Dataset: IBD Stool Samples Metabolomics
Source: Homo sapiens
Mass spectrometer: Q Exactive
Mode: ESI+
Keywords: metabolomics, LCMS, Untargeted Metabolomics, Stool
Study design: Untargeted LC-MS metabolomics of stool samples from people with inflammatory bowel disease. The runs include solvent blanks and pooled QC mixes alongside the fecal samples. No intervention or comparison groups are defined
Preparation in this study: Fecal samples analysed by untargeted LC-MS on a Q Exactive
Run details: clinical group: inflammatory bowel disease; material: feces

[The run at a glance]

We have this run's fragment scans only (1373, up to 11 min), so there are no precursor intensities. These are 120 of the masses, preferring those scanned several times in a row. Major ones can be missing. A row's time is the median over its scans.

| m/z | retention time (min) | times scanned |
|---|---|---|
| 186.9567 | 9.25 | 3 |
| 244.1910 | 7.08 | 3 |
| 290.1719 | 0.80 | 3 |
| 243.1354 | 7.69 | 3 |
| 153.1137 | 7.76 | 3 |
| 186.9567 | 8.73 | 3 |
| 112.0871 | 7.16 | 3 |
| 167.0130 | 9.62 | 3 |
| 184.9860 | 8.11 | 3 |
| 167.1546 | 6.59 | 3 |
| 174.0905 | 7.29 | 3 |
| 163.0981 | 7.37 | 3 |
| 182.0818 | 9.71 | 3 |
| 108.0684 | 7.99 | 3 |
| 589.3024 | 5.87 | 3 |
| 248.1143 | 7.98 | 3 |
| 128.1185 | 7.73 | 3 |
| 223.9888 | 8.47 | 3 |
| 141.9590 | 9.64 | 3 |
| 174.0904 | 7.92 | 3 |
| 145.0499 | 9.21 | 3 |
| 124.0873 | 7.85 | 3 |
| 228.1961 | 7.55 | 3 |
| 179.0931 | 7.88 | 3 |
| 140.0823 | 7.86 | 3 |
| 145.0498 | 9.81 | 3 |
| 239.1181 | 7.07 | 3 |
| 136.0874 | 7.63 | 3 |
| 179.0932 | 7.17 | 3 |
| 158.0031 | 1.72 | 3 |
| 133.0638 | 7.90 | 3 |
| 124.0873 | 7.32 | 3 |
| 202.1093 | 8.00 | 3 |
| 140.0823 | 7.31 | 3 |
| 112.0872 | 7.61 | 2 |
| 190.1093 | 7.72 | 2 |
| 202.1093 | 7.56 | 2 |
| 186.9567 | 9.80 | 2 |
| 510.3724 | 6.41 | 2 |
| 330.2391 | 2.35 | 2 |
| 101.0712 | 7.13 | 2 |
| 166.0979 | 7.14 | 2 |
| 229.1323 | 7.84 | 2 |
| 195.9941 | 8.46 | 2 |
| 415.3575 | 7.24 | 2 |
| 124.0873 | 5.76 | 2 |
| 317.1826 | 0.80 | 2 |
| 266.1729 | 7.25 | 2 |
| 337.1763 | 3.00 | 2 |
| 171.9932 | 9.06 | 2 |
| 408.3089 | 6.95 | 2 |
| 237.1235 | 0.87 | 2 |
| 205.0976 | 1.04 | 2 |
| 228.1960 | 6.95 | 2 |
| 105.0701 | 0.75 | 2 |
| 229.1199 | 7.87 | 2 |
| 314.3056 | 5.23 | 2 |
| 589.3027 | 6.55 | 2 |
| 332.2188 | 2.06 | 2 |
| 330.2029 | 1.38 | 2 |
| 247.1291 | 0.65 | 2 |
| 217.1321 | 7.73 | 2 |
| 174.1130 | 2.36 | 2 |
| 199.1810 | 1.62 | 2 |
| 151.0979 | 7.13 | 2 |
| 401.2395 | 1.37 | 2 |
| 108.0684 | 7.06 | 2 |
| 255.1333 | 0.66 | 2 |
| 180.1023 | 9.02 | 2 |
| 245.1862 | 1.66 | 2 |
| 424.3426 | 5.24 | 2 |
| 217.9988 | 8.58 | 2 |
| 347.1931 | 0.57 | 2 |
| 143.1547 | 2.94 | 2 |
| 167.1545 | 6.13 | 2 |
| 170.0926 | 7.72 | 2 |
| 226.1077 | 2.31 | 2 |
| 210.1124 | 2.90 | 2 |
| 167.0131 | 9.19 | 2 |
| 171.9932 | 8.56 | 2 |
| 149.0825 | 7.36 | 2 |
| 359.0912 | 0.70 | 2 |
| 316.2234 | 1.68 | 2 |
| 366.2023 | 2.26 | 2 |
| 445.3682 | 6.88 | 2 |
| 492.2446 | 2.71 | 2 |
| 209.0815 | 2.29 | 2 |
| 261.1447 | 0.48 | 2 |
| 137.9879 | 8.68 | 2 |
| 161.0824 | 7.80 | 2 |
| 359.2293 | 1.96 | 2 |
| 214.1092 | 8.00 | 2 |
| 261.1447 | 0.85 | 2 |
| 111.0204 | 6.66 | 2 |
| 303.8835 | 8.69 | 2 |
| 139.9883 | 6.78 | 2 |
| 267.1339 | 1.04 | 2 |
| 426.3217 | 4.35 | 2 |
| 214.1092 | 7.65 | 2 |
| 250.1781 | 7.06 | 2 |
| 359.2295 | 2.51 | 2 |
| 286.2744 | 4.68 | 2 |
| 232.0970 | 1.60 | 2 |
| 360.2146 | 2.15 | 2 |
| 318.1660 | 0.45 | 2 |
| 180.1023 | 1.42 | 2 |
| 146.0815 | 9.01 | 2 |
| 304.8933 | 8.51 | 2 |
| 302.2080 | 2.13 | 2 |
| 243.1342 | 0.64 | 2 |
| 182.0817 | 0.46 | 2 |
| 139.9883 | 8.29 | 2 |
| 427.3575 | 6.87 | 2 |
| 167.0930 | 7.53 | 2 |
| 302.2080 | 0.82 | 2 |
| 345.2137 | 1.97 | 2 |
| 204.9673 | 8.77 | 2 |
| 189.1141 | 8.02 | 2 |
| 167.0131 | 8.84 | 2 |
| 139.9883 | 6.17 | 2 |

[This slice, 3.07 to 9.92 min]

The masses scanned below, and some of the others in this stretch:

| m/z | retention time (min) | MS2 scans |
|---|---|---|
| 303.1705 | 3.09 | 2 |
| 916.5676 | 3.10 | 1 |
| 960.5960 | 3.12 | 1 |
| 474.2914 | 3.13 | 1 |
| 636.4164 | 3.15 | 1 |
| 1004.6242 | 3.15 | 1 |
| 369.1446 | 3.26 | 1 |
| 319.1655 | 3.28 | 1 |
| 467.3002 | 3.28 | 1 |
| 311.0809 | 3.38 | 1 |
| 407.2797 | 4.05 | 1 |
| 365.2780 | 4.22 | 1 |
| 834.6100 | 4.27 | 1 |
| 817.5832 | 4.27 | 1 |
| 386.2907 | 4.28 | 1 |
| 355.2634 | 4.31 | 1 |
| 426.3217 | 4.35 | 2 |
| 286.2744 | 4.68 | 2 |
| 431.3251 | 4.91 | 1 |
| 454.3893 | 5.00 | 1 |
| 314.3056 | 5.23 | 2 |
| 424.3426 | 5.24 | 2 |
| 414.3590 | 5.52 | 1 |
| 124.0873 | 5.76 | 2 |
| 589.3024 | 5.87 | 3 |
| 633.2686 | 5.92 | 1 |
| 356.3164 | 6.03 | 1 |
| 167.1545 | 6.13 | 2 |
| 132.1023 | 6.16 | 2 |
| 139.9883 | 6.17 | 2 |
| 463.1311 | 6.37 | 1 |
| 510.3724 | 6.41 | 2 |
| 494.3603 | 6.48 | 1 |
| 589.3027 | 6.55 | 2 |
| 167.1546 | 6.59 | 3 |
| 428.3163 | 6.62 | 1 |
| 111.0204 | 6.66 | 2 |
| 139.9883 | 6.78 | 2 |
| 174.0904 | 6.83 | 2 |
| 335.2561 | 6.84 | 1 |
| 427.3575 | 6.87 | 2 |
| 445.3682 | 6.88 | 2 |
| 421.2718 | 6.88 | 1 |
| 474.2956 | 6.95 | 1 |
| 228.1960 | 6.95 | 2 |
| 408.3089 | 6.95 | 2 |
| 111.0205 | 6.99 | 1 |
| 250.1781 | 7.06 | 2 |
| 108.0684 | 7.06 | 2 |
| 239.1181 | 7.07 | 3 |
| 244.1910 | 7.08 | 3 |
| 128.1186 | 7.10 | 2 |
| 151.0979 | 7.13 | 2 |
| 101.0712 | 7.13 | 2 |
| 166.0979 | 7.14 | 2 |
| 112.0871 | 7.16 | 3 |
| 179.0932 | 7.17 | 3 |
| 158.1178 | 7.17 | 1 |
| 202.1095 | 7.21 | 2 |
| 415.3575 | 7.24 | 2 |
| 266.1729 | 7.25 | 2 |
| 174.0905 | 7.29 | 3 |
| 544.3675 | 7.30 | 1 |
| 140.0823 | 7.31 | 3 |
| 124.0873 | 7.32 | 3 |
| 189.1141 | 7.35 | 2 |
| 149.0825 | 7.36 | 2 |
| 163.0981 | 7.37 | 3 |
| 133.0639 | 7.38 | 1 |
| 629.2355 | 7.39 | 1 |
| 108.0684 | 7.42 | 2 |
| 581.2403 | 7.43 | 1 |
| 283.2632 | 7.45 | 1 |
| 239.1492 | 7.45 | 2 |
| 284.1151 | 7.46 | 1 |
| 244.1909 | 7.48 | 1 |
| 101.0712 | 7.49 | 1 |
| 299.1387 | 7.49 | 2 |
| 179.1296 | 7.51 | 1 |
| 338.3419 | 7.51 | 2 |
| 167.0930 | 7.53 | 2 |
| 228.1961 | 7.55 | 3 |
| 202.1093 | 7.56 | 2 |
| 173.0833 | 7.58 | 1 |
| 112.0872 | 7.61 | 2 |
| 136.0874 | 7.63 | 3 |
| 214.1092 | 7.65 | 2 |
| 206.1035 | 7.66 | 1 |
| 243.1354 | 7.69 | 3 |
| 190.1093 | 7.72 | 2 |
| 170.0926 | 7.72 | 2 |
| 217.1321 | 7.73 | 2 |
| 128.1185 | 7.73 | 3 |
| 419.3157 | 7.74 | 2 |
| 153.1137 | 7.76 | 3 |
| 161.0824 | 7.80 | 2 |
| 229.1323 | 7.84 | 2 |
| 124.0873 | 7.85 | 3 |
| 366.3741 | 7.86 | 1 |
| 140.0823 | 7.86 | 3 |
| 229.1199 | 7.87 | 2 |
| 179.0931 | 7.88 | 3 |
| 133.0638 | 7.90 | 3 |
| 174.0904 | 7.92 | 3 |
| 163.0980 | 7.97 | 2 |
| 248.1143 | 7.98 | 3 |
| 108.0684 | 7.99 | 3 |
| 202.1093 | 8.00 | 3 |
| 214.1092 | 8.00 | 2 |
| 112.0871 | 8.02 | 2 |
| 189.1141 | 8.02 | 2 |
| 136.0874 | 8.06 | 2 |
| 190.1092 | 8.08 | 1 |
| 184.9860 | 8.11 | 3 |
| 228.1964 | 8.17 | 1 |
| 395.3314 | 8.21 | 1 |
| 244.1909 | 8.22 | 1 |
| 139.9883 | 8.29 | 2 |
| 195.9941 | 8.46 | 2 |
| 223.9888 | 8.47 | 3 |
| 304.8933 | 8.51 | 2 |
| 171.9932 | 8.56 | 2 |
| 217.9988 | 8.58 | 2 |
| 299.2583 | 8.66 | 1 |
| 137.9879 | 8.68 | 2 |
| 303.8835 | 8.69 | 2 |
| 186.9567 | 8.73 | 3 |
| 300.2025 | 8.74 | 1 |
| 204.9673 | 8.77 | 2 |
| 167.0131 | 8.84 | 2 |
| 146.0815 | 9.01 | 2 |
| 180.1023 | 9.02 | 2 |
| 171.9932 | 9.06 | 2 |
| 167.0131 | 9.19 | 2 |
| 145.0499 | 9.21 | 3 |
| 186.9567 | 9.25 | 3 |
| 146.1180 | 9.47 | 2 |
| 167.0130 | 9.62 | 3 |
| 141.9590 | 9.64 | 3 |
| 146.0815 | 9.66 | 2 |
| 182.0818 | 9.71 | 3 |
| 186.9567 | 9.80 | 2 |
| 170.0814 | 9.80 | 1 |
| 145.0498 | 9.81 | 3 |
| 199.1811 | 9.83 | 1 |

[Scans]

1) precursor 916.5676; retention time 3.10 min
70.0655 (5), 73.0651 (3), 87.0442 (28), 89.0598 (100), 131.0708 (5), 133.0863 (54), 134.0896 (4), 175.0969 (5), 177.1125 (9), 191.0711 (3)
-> Likely OCCOCCOCCOCCOCCOCCOCCOCCOCCOCCOCCOCCOCCOCCOCCOCCOCCOCCOCCOCCO (C40H82O21, [M+NH4]+). Likely class: Organooxygen compounds.
Peak assignments:
87.0442 C4H7O2+
89.0598 C4H9O2+ from *CCOCCO
131.0708 C6H11O3+
133.0863 C6H13O3+ from *CCOCCOCCO
175.0969 C8H15O4+
177.1125 C8H17O4+ from *CCOCCOCCOCCO
Structure candidates for C40H82O21 [M+NH4]+, most likely first:
OCCOCCOCCOCCOCCOCCOCCOCCOCCOCCOCCOCCOCCOCCOCCOCCOCCOCCOCCOCCO 0.76
none of these 0.24

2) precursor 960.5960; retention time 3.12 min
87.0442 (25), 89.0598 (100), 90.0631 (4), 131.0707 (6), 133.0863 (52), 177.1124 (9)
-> Likely OCCOCCOCCOCCOCCOCCOCCOCCOCCOCCOCCOCCOCCOCCOCCOCCOCCOCCOCCOCCOCCO (C42H86O22, [M+NH4]+). Likely class: Organooxygen compounds.
Peak assignments:
87.0442 C4H7O2+
89.0598 C4H9O2+ from *CCOCCO
131.0707 C6H11O3+
133.0863 C6H13O3+ from *CCOCCOCCO
177.1124 C8H17O4+ from *CCOCCOCCOCCO
Structure candidates for C42H86O22 [M+NH4]+, most likely first:
OCCOCCOCCOCCOCCOCCOCCOCCOCCOCCOCCOCCOCCOCCOCCOCCOCCOCCOCCOCCOCCO 0.77
none of these 0.23

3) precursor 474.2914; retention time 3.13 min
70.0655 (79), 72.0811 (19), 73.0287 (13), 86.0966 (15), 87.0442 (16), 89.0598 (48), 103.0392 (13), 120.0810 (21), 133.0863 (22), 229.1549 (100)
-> Best ion formula, uncertain: C20H44NO11+. The call may need more than this one scan.
Peak assignments:
73.0287 C3H5O2+
87.0442 C4H7O2+
89.0598 C4H9O2+
103.0392 C4H7O3+
133.0863 C6H13O3+

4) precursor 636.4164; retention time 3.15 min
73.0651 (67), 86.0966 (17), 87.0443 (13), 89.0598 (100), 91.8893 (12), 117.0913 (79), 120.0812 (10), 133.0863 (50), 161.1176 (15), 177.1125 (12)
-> [M+NH4]+ of C28H58O14; best candidate, uncertain: CCOCCOCCOCCOCCOCCOCCOCCOCCOCCOCCOCCOCCOCCO. Likely class: Organooxygen compounds.
Peak assignments:
73.0651 C4H9O+
87.0443 C4H7O2+
89.0598 C4H9O2+
117.0913 C6H13O2+
133.0863 C6H13O3+
161.1176 C8H17O3+
177.1125 C8H17O4+
Structure candidates for C28H58O14 [M+NH4]+, most likely first:
CCOCCOCCOCCOCCOCCOCCOCCOCCOCCOCCOCCOCCOCCO 0.66
none of these 0.34

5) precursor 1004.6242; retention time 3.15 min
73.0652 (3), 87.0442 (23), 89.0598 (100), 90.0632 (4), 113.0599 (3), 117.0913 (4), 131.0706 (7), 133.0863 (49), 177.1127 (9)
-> Likely OCCOCCOCCOCCOCCOCCOCCOCCOCCOCCOCCOCCOCCOCCOCCOCCOCCOCCOCCOCCOCCOCCO (C44H90O23, [M+NH4]+). Likely class: Organooxygen compounds.
Peak assignments:
87.0442 C4H7O2+
89.0598 C4H9O2+ from *CCOCCO
117.0913 C6H13O2+
131.0706 C6H11O3+
133.0863 C6H13O3+ from *CCOCCOCCO
177.1127 C8H17O4+ from *CCOCCOCCOCCO
Structure candidates for C44H90O23 [M+NH4]+, most likely first:
OCCOCCOCCOCCOCCOCCOCCOCCOCCOCCOCCOCCOCCOCCOCCOCCOCCOCCOCCOCCOCCOCCO 0.74
none of these 0.26

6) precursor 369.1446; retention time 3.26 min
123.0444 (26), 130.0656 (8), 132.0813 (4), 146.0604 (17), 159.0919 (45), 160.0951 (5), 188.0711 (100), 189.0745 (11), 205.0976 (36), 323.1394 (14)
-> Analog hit: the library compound | O=C(CCc1ccccc1)NC(Cc1c[nH]c2ccccc12)C(=O)O | [M+H]+ | delta +31.9898 | +O2. (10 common, 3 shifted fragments) Ion C20H21N2O5+, neutral C20H20N2O5. Probably two more oxygens; the site is not known. Treat the relationship as a lead only.
Peak assignments:
123.0444 C7H7O2+
130.0656 C9H8N+
132.0813 C9H10N+
146.0604 C9H8NO+
159.0919 C10H11N2+
188.0711 C11H10NO2+
205.0976 C11H13N2O2+
323.1394 C19H19N2O3+

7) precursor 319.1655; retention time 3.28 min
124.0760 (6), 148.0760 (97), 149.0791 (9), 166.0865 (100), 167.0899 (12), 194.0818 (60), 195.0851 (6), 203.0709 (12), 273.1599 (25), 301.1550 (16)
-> Ion C17H23N2O4+, likely [M+H]+ of C17H22N2O4; structure open.
Peak assignments:
124.0760 C7H10NO+
148.0760 C9H10NO+
166.0865 C9H12NO2+
194.0818 C10H12NO3+
203.0709 C12H11O3+
273.1599 C16H21N2O2+
301.1550 C17H21N2O3+

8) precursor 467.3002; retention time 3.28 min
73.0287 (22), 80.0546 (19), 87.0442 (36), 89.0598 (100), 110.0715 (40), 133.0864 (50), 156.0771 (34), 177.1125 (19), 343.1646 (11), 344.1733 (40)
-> Small ions: 156.0771 C6H10N3O2+, 133.0864 C6H13O3+, 110.0715 C5H8N3+, 89.0598 C4H9O2+, 87.0442 C4H7O2+, 73.0287 C3H5O2+.

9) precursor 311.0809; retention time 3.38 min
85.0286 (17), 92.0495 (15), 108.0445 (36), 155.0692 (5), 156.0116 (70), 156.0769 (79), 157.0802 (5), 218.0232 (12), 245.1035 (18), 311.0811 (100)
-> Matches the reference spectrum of Sulfadimethoxine. Formula C12H14N4O4S, ion [M+H]+, structure n1c(OC)cc(NS(=O)(=O)c2ccc(N)cc2)nc1OC. Ambiguous: Sulfadoxine (COc1ncnc(NS(=O)(=O)c2ccc(N)cc2)c1OC) fits too.
Peak assignments:
92.0495 C6H6N+
108.0445 C6H6NO+
156.0116 C6H6NO2S+
156.0769 C6H10N3O2+
218.0232 C6H8N3O4S+
245.1035 C12H13N4O2+
311.0811 precursor

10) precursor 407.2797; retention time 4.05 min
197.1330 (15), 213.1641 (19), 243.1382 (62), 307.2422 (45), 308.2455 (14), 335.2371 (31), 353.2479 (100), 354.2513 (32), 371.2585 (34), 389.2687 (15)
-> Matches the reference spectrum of 3-alpha-7-beta-12-keto. Formula C24H38O5, ion [M+H]+, structure CC(CCC(=O)O)C1CCC2C3C(O)CC4CC(O)CCC4(C)C3CC(=O)C12C.
Peak assignments:
197.1330 C15H17+
213.1641 C16H21+
307.2422 C23H31+
335.2371 C24H31O+
353.2479 C24H33O2+
371.2585 C24H35O3+
389.2687 C24H37O4+

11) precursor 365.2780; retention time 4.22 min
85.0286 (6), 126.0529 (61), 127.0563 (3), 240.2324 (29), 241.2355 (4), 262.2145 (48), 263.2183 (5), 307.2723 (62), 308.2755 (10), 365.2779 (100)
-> Lauramidopropyl betaine, CCCCCCCCCCCC(=O)NCCC[N+](C)(C)CC(=O)[O-] or a close isomer (C19H38N2O3, [M+Na]+). Likely class: Carboxylic acids and derivatives.
Peak assignments:
85.0286 C4H5O2+
126.0529 C4H9NNaO2+
240.2324 C15H30NO+
262.2145 C15H29NNaO+
307.2723 C17H36N2NaO+
365.2779 precursor

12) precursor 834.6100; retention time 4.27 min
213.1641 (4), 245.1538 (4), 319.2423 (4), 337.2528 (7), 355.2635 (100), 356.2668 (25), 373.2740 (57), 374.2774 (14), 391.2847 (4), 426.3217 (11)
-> Composition C48H84NO10+; not identified further.
Peak assignments:
213.1641 C16H21+
337.2528 C24H33O+
355.2635 C24H35O2+
373.2740 C24H37O3+
426.3217 C24H44NO5+

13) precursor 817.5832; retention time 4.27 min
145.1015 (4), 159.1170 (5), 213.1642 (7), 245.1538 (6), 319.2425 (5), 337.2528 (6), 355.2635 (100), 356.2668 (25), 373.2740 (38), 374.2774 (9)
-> Composition C48H81O10+; not identified further. Likely class: Steroids and steroid derivatives.
Peak assignments:
145.1015 C11H13+
159.1170 C12H15+
213.1642 C16H21+
245.1538 C16H21O2+
319.2425 C24H31+
337.2528 C24H33O+
355.2635 C24H35O2+
373.2740 C24H37O3+

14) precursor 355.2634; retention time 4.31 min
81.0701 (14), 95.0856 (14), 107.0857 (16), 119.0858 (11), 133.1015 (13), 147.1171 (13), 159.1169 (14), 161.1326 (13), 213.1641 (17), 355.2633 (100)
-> Composition C24H35O2+; not identified further. Likely class: Steroids and steroid derivatives.
Peak assignments:
81.0701 C6H9+
95.0856 C7H11+
107.0857 C8H11+
119.0858 C9H11+
133.1015 C10H13+
147.1171 C11H15+
159.1169 C12H15+
161.1326 C12H17+
213.1641 C16H21+
355.2633 precursor

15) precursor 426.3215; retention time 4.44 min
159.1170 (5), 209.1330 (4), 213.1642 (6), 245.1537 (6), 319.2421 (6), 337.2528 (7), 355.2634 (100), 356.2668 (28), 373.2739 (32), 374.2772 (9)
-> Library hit: cholic acid; C24H40O5; [M+NH4]+; CC(CCC(=O)O)C1CCC2C3C(O)CC4CC(O)CCC4(C)C3CC(O)C12C. No standard was run, so an isomer is possible. Class: Lipids and lipid-like molecules > Steroids and steroid derivatives.
Peak assignments:
159.1170 C12H15+
209.1330 C16H17+
213.1642 C16H21+
337.2528 C24H33O+
355.2634 C24H35O2+
373.2739 C24H37O3+

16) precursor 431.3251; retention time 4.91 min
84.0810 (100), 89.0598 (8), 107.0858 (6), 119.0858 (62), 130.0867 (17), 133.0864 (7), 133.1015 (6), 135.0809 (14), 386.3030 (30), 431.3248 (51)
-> Probably FA 18:2 amide of lysine, C24H44N2O3, as [M+Na]+. This ion alone may not settle the call.
Peak assignments:
84.0810 C5H10N+
107.0858 C8H11+
119.0858 C9H11+
130.0867 C6H12NO2+
133.1015 C10H13+
135.0809 C9H11O+
386.3030 C23H41NNaO2+
431.3248 precursor

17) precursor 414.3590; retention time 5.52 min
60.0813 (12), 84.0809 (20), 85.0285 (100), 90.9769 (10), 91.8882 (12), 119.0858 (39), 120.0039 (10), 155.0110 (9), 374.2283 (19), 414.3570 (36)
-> Best ion formula, uncertain: C24H48NO4+. Likely class: Fatty Acyls.
Peak assignments:
60.0813 C3H10N+
84.0809 C5H10N+
85.0285 C4H5O2+
119.0858 C9H11+
414.3570 precursor

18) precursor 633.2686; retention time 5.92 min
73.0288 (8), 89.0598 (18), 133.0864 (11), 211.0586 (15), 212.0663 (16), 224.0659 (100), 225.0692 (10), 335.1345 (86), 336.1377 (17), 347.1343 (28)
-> Small ions: 133.0864 C6H13O3+, 89.0598 C4H9O2+, 73.0288 C3H5O2+.

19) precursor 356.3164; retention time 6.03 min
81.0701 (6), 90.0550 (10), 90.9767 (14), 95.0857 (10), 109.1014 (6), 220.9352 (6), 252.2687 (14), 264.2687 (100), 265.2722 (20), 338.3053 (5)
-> Tentatively the lipid Cer 21:1;O2 (C21H41NO3, [M+H]+).
Peak assignments:
81.0701 C6H9+
90.0550 C3H8NO2+
95.0857 C7H11+
109.1014 C8H13+
252.2687 C17H34N+
264.2687 C18H34N+
338.3053 C21H40NO2+

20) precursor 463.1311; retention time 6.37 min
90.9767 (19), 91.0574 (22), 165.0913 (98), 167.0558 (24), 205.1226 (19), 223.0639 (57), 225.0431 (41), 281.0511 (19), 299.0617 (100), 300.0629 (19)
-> Small ions: 165.0913 C10H13O2+.

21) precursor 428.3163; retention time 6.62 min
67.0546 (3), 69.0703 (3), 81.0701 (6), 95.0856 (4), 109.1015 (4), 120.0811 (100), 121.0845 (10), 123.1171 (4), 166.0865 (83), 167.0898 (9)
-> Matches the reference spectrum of FA 18:2 amide of phenylalanine: C27H41NO3, ion [M+H]+.
Peak assignments:
67.0546 C5H7+
69.0703 C5H9+
81.0701 C6H9+
95.0856 C7H11+
109.1015 C8H13+
120.0811 C8H10N+
123.1171 C9H15+
166.0865 C9H12NO2+

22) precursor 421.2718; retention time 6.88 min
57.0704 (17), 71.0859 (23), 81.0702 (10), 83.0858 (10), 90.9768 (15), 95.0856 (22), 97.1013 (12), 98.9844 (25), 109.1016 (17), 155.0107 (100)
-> Best ion formula, uncertain: C21H42O6P+.
Peak assignments:
57.0704 C4H9+
71.0859 C5H11+
81.0702 C6H9+
83.0858 C6H11+
95.0856 C7H11+
97.1013 C7H13+
98.9844 H4O4P+
109.1016 C8H13+
155.0107 C3H8O5P+
Structure candidates for C21H41O6P [M+H]+, most likely first:
CPA(18:0/0:0), CCCCCCCCCCCCCCCCCC(=O)OCC1COP(=O)(O)O1 0.41
none of these 0.59

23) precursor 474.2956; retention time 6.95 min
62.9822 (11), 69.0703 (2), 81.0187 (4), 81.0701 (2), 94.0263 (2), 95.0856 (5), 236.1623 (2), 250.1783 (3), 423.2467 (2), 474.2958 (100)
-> Small ions: 95.0856 C7H11+, 81.0701 C6H9+, 69.0703 C5H9+.

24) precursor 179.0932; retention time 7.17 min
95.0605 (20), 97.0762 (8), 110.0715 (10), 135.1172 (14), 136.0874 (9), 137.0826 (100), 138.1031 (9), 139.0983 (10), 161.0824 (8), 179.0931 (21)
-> Best ion formula, uncertain: C8H11N4O+.
Peak assignments:
95.0605 C5H7N2+
97.0762 C5H9N2+
110.0715 C5H8N3+
136.0874 C7H10N3+
137.0826 C6H9N4+
161.0824 C8H9N4+
179.0931 precursor

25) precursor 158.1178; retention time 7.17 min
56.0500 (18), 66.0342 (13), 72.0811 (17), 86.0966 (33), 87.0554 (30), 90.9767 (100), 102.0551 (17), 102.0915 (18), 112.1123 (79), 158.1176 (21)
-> Ion C8H16NO2+, likely [M+H]+ of C8H15NO2; structure open. Likely class: Carboxylic acids and derivatives.
Peak assignments:
56.0500 C3H6N+
66.0342 C4H4N+
72.0811 C4H10N+
86.0966 C5H12N+
102.0551 C4H8NO2+
102.0915 C5H12NO+
112.1123 C7H14N+
158.1176 precursor

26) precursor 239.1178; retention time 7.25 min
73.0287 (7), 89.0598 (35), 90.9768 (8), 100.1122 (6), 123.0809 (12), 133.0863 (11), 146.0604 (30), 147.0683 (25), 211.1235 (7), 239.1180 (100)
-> Ion C15H15N2O+, likely [M+H]+ of C15H14N2O; structure open. This scan alone may not settle the call.
Peak assignments:
123.0809 C8H11O+
146.0604 C9H8NO+
147.0683 C9H9NO+•
211.1235 C14H15N2+
239.1180 precursor
Structure candidates for C15H14N2O [M+H]+, most likely first:
1-methyl-3-(pyridin-4-ylmethyl)-3H-indol-2-one, CN1C(=O)C(Cc2ccncc2)c2ccccc21 0.09
1-methyl-3-(pyridin-3-ylmethyl)-3H-indol-2-one, CN1C(=O)C(Cc2cccnc2)c2ccccc21 0.03
none of these 0.88

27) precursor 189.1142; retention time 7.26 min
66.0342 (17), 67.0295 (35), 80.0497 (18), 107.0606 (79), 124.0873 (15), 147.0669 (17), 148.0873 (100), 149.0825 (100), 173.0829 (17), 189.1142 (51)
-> Best ion formula, uncertain: C10H13N4+.
Peak assignments:
66.0342 C4H4N+
67.0295 C3H3N2+
80.0497 C5H6N+
107.0606 C6H7N2+
124.0873 C6H10N3+
147.0669 C7H7N4+
148.0873 C8H10N3+
149.0825 C7H9N4+
173.0829 C9H9N4+
189.1142 precursor

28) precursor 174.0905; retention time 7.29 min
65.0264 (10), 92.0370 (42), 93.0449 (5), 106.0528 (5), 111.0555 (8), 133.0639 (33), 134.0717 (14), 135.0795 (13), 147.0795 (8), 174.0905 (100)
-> Precursor loses HCN to 147.0795. Small ions: 134.0717 C7H8N3+.

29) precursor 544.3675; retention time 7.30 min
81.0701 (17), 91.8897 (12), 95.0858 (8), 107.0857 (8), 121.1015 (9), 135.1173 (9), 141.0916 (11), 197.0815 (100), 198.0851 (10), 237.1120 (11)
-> Small ions: 141.0916 C8H13O2+, 135.1173 C10H15+, 121.1015 C9H13+, 107.0857 C8H11+, 95.0858 C7H11+, 81.0701 C6H9+.

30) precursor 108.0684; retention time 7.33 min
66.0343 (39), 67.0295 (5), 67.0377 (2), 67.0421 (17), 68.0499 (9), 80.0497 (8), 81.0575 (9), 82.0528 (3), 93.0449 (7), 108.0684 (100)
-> Precursor loses HCN to 81.0575. Small ions: 93.0449 C5H5N2+, 80.0497 C5H6N+, 68.0499 C4H6N+, 67.0295 C3H3N2+, 66.0343 C4H4N+.

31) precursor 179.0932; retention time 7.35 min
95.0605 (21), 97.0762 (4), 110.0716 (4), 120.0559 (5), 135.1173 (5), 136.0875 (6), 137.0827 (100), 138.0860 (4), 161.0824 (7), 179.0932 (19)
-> Ion C8H11N4O+, likely [M+H]+ of C8H10N4O; structure open.
Peak assignments:
95.0605 C5H7N2+
97.0762 C5H9N2+
110.0716 C5H8N3+
120.0559 C6H6N3+
136.0875 C7H10N3+
137.0827 C6H9N4+
161.0824 C8H9N4+
179.0932 precursor

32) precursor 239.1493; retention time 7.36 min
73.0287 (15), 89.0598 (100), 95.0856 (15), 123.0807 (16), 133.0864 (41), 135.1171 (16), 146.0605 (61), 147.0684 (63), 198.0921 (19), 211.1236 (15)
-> [M+H]+ of C10H22O6; a weak lead is pentaethylene glycol, OCCOCCOCCOCCOCCO or something close to it.
Peak assignments:
73.0287 C3H5O2+
89.0598 C4H9O2+
95.0856 C7H11+
123.0807 C8H11O+
133.0864 C6H13O3+
Structure candidates for C10H22O6 [M+H]+, most likely first:
pentaethylene glycol, OCCOCCOCCOCCOCCO 0.47
none of these 0.53

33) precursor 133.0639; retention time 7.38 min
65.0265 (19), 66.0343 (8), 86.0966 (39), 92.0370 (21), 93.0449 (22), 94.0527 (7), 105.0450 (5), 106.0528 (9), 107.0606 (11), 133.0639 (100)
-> Precursor loses HCN to 106.0528. Small ions: 105.0450 C6H5N2+, 93.0449 C5H5N2+, 86.0966 C5H12N+, 66.0343 C4H4N+.

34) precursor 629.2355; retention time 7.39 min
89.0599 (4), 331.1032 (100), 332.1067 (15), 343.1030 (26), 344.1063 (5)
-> Tentative formulas, best first: C31H37N2O12+ 0.08.

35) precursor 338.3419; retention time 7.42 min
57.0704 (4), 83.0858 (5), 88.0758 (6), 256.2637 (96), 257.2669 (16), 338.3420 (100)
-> [M+H]+ of C22H43NO; probably N-cyclohexylhexadecanamide, CCCCCCCCCCCCCCCC(=O)NC1CCCCC1 or a near isomer. Likely class: Fatty Acyls.
Peak assignments:
57.0704 C4H9+
83.0858 C6H11+
88.0758 C4H10NO+
256.2637 C16H34NO+
338.3420 precursor

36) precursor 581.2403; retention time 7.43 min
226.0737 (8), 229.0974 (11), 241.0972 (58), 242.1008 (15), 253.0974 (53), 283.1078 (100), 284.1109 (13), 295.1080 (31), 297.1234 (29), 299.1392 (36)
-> Tentative formulas, best first: C33H33N4O6+ 0.09.

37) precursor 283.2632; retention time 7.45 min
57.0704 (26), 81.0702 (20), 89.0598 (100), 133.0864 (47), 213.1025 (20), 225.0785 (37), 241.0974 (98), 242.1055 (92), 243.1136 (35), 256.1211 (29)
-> Tentatively the lipid FA 18:1 (C18H34O2, [M+H]+).

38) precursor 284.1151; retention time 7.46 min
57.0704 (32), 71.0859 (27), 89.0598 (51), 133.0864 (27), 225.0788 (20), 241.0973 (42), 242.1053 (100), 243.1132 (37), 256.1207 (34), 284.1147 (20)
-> Precursor loses CO to 256.1207, C2H2O to 242.1053. Small ions: 133.0864 C6H13O3+, 89.0598 C4H9O2+, 71.0859 C5H11+, 57.0704 C4H9+.

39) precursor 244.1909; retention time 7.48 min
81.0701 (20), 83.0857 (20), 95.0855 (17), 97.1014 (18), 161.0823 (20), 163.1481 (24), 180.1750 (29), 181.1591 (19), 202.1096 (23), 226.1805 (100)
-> [M+H]+ of C13H25NO3; a weak lead is N-Undecanoylglycine, CCCCCCCCCCC(=O)NCC(=O)O or something close to it.
Peak assignments:
81.0701 C6H9+
83.0857 C6H11+
95.0855 C7H11+
97.1014 C7H13+
163.1481 C12H19+
180.1750 C12H22N+
181.1591 C12H21O+
226.1805 C13H24NO2+
Structure candidates for C13H25NO3 [M+H]+, most likely first:
N-Undecanoylglycine, CCCCCCCCCCC(=O)NCC(=O)O 0.49
none of these 0.51

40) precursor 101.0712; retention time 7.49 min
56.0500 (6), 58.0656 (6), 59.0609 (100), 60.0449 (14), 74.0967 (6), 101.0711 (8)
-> Ion C4H9N2O+, likely [M+H]+ of C4H8N2O; structure open.
Peak assignments:
56.0500 C3H6N+
58.0656 C3H8N+
59.0609 C2H7N2+
60.0449 C2H6NO+
101.0711 precursor

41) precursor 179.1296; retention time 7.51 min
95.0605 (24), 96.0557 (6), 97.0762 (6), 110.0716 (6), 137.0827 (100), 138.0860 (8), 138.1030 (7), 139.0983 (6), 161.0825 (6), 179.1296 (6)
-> Ion C9H15N4+, likely [M+H]+ of C9H14N4; structure open.
Peak assignments:
95.0605 C5H7N2+
96.0557 C4H6N3+
97.0762 C5H9N2+
110.0716 C5H8N3+
137.0827 C6H9N4+
138.1030 C7H12N3+
139.0983 C6H11N4+
179.1296 precursor

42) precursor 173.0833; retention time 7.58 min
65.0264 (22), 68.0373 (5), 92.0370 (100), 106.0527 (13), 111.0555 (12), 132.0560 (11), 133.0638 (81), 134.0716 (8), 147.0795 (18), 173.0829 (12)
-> Small ions: 132.0560 C7H6N3+.

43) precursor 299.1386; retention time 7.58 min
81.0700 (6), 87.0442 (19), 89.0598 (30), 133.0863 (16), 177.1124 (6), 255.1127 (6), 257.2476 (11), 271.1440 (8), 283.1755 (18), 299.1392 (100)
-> Best ion formula, uncertain: C17H19N2O3+.
Peak assignments:
81.0700 C6H9+
87.0442 C4H7O2+
255.1127 C15H15N2O2+
271.1440 C16H19N2O2+
299.1392 precursor

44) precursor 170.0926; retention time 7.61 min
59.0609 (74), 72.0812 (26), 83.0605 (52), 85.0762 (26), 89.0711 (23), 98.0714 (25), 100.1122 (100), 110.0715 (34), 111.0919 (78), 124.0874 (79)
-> Ion C7H12N3O2+, likely [M+H]+ of C7H11N3O2; structure open.
Peak assignments:
59.0609 C2H7N2+
72.0812 C4H10N+
83.0605 C4H7N2+
85.0762 C4H9N2+
89.0711 C3H9N2O+
98.0714 C4H8N3+
110.0715 C5H8N3+
111.0919 C6H11N2+
124.0874 C6H10N3+
Structure candidates, most likely first:
1-Methyl-L-histidine, Cn1cnc(CC(N)C(=O)O)c1 as [M+H]+ 0.06
3-methylhistidine, C[n+]1c[nH]cc1CC(N)C(=O)O as [M+H]+ 0.06
2-(1H-imidazol-5-ylmethylamino)propanoic acid, CC(NCc1cnc[nH]1)C(=O)O as [M+H]+ 0.04
none of these 0.84

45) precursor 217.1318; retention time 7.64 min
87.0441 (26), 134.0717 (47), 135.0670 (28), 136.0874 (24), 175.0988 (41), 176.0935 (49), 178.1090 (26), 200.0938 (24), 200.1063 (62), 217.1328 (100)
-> Precursor loses NH3 to 200.1063.

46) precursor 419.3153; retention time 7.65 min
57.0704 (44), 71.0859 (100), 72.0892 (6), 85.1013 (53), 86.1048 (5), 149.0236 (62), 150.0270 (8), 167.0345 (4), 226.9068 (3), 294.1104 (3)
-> Tentative formulas, best first: C26H43O4+ 0.67. If right, neutral C26H42O4, [M+H]+. Under C26H43O4+: assigned product ions: 167.0345 C8H7O4+, 149.0236 C8H5O3+, 85.1013 C6H13+, 71.0859 C5H11+, 57.0704 C4H9+. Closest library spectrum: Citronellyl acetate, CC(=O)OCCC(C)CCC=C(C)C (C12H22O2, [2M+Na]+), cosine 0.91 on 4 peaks; too weak to name it.

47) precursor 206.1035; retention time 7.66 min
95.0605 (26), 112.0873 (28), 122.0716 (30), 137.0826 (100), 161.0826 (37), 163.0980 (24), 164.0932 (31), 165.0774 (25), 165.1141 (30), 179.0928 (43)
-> Best ion formula, uncertain: C9H12N5O+.
Peak assignments:
95.0605 C5H7N2+
112.0873 C5H10N3+
122.0716 C6H8N3+
137.0826 C6H9N4+
161.0826 C8H9N4+
163.0980 C8H11N4+
164.0932 C7H10N5+
165.0774 C7H9N4O+
179.0928 C8H11N4O+

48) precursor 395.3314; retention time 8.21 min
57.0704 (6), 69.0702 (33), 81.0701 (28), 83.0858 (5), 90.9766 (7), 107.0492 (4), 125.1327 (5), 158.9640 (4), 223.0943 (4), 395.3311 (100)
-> Best ion formula, uncertain: C28H43O+. The call may need more than this one scan.
Peak assignments:
57.0704 C4H9+
69.0702 C5H9+
81.0701 C6H9+
83.0858 C6H11+
107.0492 C7H7O+
125.1327 C9H17+
395.3311 precursor
Structure candidates, most likely first:
CC(C)C(C)C=CC(C)C1CC=C2C3=C(CCC21C)C1(C)CCC(O)CC1=CC3 as [M+H]+ 0.18
Cc1c2c(cc3c1CCC1(C)C3CCC1C(C)C=CC(C)C(C)C)CC(O)CC2 as [M+H]+ 0.04
Cerevisterol, CC(C)C(C)C=CC(C)C1CCC2C3=CC(O)C4(O)CC(O)CCC4(C)C3CCC21C as [M+H-2H2O]+ 0.03
none of these 0.75

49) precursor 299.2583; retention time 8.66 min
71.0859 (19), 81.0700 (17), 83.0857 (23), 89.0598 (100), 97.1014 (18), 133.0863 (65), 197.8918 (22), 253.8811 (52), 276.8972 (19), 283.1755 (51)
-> Ion C18H35O3+, likely [M+H]+ of C18H34O3; structure open.
Peak assignments:
71.0859 C5H11+
81.0700 C6H9+
83.0857 C6H11+
97.1014 C7H13+

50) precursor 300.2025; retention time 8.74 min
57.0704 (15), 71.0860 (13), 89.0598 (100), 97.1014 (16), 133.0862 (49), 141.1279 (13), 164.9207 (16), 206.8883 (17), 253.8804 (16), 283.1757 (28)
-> Precursor loses NH3 to 283.1757. Small ions: 97.1014 C7H13+, 89.0598 C4H9O2+, 71.0860 C5H11+, 57.0704 C4H9+.

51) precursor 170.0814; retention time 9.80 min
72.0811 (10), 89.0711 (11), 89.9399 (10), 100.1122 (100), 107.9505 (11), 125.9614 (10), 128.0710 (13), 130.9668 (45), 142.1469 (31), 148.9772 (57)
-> Ion C8H12NO3+, likely [M+H]+ of C8H11NO3; structure open. Some main peaks are unassigned, so the spectrum may be mixed.

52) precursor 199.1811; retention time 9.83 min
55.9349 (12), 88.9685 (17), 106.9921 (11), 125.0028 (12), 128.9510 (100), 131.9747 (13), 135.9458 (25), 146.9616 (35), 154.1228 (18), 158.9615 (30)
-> Best ion formula, uncertain: C11H23N2O+. The call may need more than this one scan. Some main peaks are unassigned, so the spectrum may be mixed.

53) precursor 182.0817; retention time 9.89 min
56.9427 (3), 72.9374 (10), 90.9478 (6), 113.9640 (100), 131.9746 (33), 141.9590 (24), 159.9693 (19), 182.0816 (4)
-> Best ion formula, uncertain: C9H12NO3+. The call may need more than this one scan. Some main peaks are unassigned, so the spectrum may be mixed.

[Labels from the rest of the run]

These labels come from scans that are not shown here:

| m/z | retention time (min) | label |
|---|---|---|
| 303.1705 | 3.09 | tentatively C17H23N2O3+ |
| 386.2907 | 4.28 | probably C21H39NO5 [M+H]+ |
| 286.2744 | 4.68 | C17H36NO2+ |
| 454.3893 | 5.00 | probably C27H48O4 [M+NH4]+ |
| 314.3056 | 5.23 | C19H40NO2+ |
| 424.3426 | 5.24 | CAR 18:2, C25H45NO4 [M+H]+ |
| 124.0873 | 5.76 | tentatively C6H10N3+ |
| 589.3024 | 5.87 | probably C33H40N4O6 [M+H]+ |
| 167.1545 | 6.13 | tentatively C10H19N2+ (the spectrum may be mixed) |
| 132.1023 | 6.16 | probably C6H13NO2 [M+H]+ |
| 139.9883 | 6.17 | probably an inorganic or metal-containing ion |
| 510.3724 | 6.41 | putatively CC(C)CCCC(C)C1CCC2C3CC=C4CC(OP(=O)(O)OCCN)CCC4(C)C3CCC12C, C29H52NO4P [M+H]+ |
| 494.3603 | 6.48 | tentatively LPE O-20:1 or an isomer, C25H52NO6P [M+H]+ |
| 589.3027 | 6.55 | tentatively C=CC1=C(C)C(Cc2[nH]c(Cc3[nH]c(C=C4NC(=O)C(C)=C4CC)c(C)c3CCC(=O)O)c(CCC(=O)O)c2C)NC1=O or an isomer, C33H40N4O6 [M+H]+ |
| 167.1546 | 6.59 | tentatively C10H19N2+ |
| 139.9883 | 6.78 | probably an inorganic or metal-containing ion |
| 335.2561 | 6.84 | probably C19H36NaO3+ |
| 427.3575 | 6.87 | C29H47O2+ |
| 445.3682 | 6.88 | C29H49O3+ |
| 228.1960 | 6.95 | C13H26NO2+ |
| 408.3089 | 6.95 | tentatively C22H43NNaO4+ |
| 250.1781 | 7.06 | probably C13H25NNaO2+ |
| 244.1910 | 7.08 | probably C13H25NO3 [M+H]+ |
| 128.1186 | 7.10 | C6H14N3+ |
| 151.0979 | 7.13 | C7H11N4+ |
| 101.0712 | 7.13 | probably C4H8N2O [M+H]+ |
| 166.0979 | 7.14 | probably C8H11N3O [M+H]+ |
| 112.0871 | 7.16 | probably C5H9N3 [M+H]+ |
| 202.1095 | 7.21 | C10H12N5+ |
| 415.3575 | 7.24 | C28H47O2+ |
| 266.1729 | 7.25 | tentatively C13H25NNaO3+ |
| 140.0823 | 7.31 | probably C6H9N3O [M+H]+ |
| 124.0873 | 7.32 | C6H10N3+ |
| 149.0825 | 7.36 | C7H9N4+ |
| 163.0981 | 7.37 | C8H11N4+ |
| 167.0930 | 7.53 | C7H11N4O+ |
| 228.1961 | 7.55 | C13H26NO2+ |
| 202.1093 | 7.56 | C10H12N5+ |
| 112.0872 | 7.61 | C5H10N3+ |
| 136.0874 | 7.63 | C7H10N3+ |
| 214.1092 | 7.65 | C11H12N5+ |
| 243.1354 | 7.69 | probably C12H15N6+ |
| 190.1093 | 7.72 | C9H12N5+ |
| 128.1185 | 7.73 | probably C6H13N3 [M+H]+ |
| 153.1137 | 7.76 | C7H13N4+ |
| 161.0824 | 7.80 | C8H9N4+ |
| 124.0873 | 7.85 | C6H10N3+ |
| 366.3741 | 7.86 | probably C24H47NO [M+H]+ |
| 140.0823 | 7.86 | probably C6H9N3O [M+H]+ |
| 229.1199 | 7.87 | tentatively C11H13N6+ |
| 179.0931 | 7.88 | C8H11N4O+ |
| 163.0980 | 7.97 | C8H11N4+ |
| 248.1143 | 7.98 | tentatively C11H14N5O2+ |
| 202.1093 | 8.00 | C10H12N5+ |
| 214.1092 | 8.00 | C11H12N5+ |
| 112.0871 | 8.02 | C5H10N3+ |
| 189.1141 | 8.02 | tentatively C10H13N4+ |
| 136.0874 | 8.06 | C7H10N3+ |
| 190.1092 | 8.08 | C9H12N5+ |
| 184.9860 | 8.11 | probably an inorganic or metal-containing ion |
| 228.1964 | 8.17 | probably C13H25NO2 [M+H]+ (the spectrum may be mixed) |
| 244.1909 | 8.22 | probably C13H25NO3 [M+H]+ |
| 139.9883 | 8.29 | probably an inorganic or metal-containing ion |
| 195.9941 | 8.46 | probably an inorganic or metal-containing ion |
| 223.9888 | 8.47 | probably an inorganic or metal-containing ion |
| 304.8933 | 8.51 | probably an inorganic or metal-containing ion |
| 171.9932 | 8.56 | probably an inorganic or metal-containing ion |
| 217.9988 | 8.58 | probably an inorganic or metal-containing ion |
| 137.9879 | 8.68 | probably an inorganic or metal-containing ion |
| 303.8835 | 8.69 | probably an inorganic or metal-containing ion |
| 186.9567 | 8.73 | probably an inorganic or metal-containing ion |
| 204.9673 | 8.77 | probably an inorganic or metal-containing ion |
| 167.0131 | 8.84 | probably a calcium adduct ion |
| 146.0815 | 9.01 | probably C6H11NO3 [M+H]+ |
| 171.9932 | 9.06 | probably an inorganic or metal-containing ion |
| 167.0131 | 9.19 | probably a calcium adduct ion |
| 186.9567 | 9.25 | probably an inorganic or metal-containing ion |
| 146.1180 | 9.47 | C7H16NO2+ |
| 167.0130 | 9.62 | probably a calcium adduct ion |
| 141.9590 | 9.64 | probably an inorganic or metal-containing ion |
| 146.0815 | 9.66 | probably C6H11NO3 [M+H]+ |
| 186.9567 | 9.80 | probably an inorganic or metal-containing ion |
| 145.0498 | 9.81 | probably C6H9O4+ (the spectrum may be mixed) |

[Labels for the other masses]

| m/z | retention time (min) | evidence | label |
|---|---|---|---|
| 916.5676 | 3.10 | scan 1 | likely OCCOCCOCCOCCOCCOCCOCCOCCOCCOCCOCCOCCOCCOCCOCCOCCOCCOCCOCCOCCO, C40H82O21 [M+NH4]+, usually a lab contaminant |
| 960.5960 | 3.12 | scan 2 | likely OCCOCCOCCOCCOCCOCCOCCOCCOCCOCCOCCOCCOCCOCCOCCOCCOCCOCCOCCOCCOCCO, C42H86O22 [M+NH4]+, usually a lab contaminant |
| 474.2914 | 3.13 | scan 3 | tentatively C20H44NO11+ |
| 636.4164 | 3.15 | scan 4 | tentatively CCOCCOCCOCCOCCOCCOCCOCCOCCOCCOCCOCCOCCOCCO, C28H58O14 [M+NH4]+, usually a lab contaminant |
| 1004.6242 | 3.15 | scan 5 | likely OCCOCCOCCOCCOCCOCCOCCOCCOCCOCCOCCOCCOCCOCCOCCOCCOCCOCCOCCOCCOCCOCCO, C44H90O23 [M+NH4]+, usually a lab contaminant |
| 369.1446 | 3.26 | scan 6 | probably C20H20N2O5 [M+H]+ |
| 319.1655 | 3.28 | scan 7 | probably C17H22N2O4 [M+H]+ |
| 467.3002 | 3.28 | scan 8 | no label |
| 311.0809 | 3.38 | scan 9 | putatively Sulfadimethoxine or an isomer, C12H14N4O4S [M+H]+, often an added standard |
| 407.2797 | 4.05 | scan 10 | putatively 3-alpha-7-beta-12-keto, C24H38O5 [M+H]+ |
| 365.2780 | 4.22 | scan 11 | Lauramidopropyl betaine or an isomer, C19H38N2O3 [M+Na]+, usually a lab contaminant |
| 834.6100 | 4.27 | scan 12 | C48H84NO10+ |
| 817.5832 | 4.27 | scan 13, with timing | probably [2M+H]+ of the molecule that gives 426.3217 (putatively cholic acid) |
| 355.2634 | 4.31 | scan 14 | C24H35O2+ |
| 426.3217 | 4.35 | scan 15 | putatively cholic acid, C24H40O5 [M+NH4]+ |
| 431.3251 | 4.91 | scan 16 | likely FA 18:2 amide of lysine, C24H44N2O3 [M+Na]+ |
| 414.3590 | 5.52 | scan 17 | tentatively C24H48NO4+ |
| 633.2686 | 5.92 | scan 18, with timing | probably [M+2Na-H]+ of the molecule that gives 589.3024 (C33H40N4O6) |
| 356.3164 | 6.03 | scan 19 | tentatively Cer 21:1;O2, C21H41NO3 [M+H]+ |
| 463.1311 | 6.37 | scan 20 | no label |
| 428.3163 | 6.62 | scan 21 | putatively FA 18:2 amide of phenylalanine, C27H41NO3 [M+H]+ |
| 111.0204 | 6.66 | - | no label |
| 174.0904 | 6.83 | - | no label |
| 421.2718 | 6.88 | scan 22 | tentatively C21H42O6P+ |
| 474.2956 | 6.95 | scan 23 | no label |
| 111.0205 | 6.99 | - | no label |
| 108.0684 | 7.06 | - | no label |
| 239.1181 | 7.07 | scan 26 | probably C15H14N2O [M+H]+ |
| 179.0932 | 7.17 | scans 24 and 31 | probably C8H10N4O [M+H]+ |
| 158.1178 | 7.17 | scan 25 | probably C8H15NO2 [M+H]+ |
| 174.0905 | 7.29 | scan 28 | no label |
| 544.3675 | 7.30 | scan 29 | no label |
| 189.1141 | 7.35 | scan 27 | tentatively C10H13N4+ |
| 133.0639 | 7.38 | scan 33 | no label |
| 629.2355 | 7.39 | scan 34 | no label |
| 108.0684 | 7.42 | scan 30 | no label |
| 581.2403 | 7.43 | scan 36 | no label |
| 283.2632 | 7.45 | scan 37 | tentatively FA 18:1, C18H34O2 [M+H]+ |
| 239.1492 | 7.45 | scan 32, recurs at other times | tentatively pentaethylene glycol or an isomer, C10H22O6 [M+H]+, usually a lab contaminant (perhaps background, or a peak's tail) |
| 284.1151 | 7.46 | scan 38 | no label |
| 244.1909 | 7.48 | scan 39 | tentatively N-Undecanoylglycine or an isomer, C13H25NO3 [M+H]+ |
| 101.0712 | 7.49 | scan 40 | probably C4H8N2O [M+H]+ |
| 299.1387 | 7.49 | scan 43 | tentatively C17H19N2O3+ |
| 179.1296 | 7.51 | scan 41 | probably C9H14N4 [M+H]+ |
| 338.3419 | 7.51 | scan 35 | likely N-cyclohexylhexadecanamide or an isomer, C22H43NO [M+H]+, usually a lab contaminant |
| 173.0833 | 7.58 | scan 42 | no label |
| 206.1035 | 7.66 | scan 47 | tentatively C9H12N5O+ |
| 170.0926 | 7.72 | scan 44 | probably C7H11N3O2 [M+H]+ |
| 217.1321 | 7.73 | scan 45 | no label |
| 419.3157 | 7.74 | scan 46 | no label |
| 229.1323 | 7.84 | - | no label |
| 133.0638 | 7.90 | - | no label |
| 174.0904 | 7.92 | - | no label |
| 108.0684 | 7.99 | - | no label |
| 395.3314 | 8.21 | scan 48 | tentatively C28H43O+ |
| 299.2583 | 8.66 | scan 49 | probably C18H34O3 [M+H]+ |
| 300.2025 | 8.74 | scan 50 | no label |
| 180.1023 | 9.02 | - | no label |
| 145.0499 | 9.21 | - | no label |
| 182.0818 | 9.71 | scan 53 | tentatively C9H12NO3+ (the spectrum may be mixed) |
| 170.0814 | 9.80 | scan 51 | probably C8H11NO3 [M+H]+ (the spectrum may be mixed) |
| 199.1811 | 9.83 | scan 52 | tentatively C11H23N2O+ (the spectrum may be mixed) |

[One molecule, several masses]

- At 4.35 min, 2 masses probably come from one molecule, putatively cholic acid (C24H40O5): 426.3217 [M+NH4]+ and 817.5832 [2M+H]+.
- At 5.87 min, 2 masses probably come from one molecule, C33H40N4O6: 589.3024 [M+H]+ and 633.2686 [M+2Na-H]+.